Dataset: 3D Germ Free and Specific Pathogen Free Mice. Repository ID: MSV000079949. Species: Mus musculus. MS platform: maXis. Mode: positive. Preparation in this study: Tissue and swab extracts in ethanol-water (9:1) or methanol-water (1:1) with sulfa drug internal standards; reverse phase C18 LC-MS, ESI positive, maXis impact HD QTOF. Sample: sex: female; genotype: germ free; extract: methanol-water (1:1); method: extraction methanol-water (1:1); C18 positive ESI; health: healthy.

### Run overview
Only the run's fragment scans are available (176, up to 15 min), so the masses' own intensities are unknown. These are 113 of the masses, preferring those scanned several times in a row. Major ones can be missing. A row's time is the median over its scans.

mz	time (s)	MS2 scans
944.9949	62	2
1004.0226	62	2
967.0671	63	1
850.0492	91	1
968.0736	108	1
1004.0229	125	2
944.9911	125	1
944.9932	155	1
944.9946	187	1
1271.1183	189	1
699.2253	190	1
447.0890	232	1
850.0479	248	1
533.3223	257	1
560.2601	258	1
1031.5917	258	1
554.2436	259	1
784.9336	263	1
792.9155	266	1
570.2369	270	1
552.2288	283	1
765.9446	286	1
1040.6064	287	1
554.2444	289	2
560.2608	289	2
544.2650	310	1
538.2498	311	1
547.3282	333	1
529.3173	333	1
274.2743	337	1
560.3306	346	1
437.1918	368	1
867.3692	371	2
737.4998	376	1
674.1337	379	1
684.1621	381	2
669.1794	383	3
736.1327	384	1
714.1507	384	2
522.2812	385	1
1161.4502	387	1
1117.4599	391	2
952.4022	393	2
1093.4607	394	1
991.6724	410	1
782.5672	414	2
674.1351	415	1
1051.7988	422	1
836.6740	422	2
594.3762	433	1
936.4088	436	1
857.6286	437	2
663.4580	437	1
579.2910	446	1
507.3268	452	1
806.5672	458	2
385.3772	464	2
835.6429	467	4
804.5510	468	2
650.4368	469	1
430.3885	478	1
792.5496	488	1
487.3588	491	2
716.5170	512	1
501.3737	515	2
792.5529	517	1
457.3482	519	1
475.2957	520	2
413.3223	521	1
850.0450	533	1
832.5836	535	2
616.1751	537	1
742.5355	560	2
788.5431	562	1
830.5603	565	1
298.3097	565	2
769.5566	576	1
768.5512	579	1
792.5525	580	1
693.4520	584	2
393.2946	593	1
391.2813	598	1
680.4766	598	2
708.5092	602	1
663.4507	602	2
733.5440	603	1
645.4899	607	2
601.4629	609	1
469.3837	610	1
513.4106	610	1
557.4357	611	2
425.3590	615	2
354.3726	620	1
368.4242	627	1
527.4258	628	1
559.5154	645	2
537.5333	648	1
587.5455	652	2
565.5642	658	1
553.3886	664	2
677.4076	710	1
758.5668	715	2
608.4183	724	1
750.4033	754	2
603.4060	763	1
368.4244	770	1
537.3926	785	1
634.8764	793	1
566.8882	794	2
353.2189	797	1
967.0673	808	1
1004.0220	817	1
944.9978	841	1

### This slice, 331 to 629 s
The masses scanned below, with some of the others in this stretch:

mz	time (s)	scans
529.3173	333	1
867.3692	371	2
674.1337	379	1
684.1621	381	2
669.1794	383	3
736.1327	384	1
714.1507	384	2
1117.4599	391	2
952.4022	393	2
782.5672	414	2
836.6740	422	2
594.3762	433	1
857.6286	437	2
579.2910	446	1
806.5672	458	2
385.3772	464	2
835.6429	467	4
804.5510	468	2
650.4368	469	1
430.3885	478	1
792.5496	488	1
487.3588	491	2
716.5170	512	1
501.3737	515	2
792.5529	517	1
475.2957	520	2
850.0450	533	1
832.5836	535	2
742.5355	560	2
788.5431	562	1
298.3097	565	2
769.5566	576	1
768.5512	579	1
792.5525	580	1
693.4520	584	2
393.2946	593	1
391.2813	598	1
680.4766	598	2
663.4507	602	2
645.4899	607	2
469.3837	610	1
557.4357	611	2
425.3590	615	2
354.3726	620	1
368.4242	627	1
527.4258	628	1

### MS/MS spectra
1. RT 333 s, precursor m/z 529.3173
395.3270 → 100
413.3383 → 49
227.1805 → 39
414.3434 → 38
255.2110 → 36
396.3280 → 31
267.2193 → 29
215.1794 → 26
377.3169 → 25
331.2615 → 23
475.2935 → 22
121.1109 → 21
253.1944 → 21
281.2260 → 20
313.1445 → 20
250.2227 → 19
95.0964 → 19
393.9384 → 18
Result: Ion formula C28H49O7S+; adduct and structure open. Much of the strong signal is not assigned to this ion.

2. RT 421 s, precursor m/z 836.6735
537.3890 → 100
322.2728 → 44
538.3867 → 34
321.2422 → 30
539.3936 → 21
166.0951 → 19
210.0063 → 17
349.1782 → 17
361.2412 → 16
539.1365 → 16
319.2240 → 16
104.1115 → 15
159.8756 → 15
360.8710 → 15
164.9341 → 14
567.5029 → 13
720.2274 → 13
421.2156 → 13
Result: Ion formula probably C53H90NO6+. This scan alone may not settle the call.

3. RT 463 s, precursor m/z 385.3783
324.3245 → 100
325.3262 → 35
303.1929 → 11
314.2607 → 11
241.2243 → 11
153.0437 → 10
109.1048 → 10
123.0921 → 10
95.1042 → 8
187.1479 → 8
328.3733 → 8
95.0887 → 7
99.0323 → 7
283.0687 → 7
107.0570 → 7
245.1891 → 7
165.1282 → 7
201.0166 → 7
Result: Ion formula C23H49N2O2+; adduct and structure open. This scan alone may not settle the call.
Assigned peaks:
- 123.0921 C7H11N2+
- 165.1282 C11H17O+
- 187.1479 C14H19+
- 324.3245 C21H42NO+ (C2H7NO lost)

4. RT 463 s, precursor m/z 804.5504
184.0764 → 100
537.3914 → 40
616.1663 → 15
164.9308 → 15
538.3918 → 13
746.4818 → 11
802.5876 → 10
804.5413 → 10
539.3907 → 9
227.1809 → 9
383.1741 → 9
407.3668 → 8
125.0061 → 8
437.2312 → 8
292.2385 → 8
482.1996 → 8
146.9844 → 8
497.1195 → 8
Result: Ion formula probably C46H79NO8P+.
Assigned peaks:
- 146.9844 C4H4O4P+
- 184.0764 C12H10NO+

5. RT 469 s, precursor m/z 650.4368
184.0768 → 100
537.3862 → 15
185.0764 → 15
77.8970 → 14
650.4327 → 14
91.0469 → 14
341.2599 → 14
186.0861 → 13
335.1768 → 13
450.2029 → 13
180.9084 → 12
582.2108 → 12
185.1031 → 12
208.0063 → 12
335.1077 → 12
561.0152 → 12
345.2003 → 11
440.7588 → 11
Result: A weak lead: PC 25:1;O, C33H64NO9P, [M+H]+.

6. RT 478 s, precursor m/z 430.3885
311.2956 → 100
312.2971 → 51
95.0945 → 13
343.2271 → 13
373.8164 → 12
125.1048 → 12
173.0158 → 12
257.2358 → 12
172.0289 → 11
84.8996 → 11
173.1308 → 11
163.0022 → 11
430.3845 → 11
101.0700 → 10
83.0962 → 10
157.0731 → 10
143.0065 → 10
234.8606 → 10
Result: Ion formula probably C25H52NO4+.

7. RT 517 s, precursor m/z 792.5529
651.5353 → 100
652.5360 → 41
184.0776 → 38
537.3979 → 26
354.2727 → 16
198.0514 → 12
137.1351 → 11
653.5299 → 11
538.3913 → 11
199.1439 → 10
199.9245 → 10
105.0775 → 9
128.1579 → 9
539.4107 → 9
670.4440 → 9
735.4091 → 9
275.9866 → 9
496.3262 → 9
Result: Ion formula probably C45H79NO8P+. Class: Glycerophospholipids.
Assigned peaks:
- 198.0514 C5H13NO5P+
- 538.3913 C34H52NO4+
- 539.4107 C35H55O4+
- 651.5353 C43H71O4+
- 670.4440 C36H65NO8P+

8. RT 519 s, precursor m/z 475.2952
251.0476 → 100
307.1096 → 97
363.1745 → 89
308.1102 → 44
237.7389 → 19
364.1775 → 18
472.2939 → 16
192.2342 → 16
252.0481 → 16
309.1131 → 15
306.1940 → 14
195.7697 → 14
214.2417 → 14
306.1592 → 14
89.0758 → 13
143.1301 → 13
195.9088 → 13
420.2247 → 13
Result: Ion formula probably C28H44O4P+. Much of the strong signal is not assigned to this ion.

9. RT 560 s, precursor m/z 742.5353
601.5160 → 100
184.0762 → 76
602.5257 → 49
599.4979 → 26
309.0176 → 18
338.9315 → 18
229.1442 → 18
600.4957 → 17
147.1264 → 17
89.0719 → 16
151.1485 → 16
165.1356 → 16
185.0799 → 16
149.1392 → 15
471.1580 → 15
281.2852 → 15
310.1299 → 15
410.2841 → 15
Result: Ion formula probably C41H77NO8P+. Class: Glycerophospholipids.
Assigned peaks:
- 151.1485 C11H19+
- 184.0762 C12H10NO+
- 229.1442 C12H21O4+
- 281.2852 C19H37O+
- 410.2841 C23H41NO3P+
- 601.5160 C39H69O4+
- 602.5257 C35H73NO4P+

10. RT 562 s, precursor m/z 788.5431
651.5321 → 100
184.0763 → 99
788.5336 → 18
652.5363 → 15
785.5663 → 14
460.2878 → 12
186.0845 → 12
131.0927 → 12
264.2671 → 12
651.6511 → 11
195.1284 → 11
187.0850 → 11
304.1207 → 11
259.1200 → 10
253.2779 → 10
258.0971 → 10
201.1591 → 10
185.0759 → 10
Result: Ion formula probably C42H79NO10P+.
Assigned peaks:
- 184.0763 C12H10NO+
- 258.0971 C11H16NO6+
- 259.1200 C15H17NO3+•
- 264.2671 C18H34N+
- 304.1207 C17H21O3P+•
- 651.5321 C36H76O7P+

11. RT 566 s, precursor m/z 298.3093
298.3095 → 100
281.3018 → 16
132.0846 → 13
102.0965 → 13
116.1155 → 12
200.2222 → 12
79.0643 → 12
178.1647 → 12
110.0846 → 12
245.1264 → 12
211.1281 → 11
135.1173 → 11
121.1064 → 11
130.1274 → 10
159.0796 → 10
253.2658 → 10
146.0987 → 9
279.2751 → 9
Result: Ion formula probably C19H40NO+. Much of the strong signal is not assigned to this ion.

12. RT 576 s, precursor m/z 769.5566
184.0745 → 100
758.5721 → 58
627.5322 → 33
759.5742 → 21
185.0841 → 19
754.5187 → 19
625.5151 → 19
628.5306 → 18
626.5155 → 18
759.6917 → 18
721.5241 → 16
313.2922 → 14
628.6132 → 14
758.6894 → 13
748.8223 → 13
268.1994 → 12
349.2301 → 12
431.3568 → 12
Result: Ion formula probably C43H79NO8P+. The selected precursor is its M+1 isotope peak.

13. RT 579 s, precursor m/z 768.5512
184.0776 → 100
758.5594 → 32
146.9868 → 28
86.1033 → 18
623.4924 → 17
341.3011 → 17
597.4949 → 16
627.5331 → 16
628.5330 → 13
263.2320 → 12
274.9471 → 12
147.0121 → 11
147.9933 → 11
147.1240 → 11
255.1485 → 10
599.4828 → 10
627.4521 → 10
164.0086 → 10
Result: Ion formula probably C43H79NO8P+. Much of the strong signal is not assigned to this ion.

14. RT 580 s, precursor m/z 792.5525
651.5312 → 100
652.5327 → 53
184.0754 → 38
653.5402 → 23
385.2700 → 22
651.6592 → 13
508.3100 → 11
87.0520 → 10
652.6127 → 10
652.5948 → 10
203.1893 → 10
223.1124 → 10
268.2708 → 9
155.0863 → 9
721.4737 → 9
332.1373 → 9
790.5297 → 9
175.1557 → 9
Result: Ion formula C45H79NO8P+; adduct and structure open. Class: Glycerophospholipids.
Assigned peaks:
- 155.0863 C12H11+
- 184.0754 C12H10NO+
- 223.1124 C16H15O+
- 385.2700 C18H42O6P+
- 652.5327 C42H70NO4+

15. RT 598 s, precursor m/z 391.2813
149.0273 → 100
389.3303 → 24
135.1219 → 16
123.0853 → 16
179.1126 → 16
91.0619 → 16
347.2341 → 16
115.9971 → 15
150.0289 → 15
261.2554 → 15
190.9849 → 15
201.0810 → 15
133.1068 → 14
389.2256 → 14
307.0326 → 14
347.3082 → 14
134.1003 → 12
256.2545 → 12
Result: Ion formula probably C24H39O4+. This scan alone may not settle the call. Much of the strong signal is not assigned to this ion.

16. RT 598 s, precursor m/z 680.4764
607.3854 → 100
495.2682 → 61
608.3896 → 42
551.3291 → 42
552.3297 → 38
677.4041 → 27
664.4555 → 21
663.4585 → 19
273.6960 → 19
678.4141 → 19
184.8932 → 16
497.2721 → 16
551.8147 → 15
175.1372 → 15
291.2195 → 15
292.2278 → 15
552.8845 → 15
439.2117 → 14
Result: Ion formula probably C42H67NO4P+. This scan alone may not settle the call.

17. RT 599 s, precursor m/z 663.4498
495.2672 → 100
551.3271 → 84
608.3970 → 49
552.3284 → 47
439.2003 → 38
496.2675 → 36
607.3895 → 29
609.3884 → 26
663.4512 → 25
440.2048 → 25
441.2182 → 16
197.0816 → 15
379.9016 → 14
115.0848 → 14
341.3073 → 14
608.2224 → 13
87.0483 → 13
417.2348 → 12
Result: [M+H]+ of C42H63O4P; best candidate, uncertain: Tris(2,4-di-tert-butylphenyl)phosphate, CC(C)(C)c1ccc(OP(=O)(Oc2ccc(C(C)(C)C)cc2C(C)(C)C)Oc2ccc(C(C)(C)C)cc2C(C)(C)C)c(C(C)(C)C)c1.

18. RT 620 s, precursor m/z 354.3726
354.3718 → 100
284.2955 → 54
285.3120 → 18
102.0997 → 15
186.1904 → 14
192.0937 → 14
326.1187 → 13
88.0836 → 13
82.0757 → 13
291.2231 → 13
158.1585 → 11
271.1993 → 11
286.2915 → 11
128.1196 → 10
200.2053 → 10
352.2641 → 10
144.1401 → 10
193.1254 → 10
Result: Ion formula probably C23H48NO+.

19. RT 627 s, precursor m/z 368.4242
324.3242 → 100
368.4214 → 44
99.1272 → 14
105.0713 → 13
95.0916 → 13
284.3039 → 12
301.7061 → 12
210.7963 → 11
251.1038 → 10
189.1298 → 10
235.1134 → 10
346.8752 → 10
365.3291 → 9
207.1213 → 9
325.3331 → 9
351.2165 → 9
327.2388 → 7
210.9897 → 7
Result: Ion formula probably C25H54N+. This scan alone may not settle the call. Much of the strong signal is not assigned to this ion.

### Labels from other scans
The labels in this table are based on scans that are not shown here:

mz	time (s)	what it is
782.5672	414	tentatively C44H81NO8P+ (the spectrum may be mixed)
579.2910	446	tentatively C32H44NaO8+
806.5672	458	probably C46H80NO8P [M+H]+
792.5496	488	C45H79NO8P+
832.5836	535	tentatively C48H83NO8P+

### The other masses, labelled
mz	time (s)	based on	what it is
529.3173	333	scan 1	probably C28H49O7S+ (the spectrum may be mixed)
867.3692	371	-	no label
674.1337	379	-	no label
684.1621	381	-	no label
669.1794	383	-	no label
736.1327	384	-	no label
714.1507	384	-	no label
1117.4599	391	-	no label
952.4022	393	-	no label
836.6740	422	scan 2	tentatively C53H90NO6+
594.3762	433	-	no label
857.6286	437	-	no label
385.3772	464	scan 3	probably C23H49N2O2+
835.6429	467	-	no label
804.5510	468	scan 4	tentatively C46H79NO8P+
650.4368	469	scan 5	tentatively PC 25:1;O, C33H64NO9P [M+H]+
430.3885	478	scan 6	tentatively C25H52NO4+
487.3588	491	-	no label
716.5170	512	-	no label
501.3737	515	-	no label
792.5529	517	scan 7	tentatively C45H79NO8P+
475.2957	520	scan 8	tentatively C28H44O4P+ (the spectrum may be mixed)
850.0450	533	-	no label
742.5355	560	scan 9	tentatively C41H77NO8P+
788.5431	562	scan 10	tentatively C42H79NO10P+
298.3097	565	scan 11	tentatively C19H40NO+ (the spectrum may be mixed)
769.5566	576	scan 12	perhaps an isotope peak of C43H79NO8P+
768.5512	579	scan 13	tentatively C43H79NO8P+ (the spectrum may be mixed)
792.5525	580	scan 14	C45H79NO8P+
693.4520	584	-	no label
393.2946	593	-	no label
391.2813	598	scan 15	tentatively C24H39O4+ (the spectrum may be mixed)
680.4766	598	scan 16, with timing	probably [M+NH4]+ of the molecule that gives 663.4507 (tentatively Tris(2,4-di-tert-butylphenyl)phosphate), usually a lab contaminant
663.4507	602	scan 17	tentatively Tris(2,4-di-tert-butylphenyl)phosphate, C42H63O4P [M+H]+, usually a lab contaminant
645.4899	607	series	probably an ethoxylated polymer, in a series with steps of C2H4O
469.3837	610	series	probably an ethoxylated polymer, in a series with steps of C2H4O
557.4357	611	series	probably an ethoxylated polymer, in a series with steps of C2H4O
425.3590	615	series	probably an ethoxylated polymer, in a series with steps of C2H4O
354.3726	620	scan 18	tentatively C23H48NO+
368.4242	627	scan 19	tentatively C25H54N+ (the spectrum may be mixed)
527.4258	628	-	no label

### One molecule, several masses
- At 602 s, 2 masses probably come from one molecule, tentatively Tris(2,4-di-tert-butylphenyl)phosphate (C42H63O4P), usually a lab contaminant: 663.4507 [M+H]+ and 680.4766 [M+NH4]+.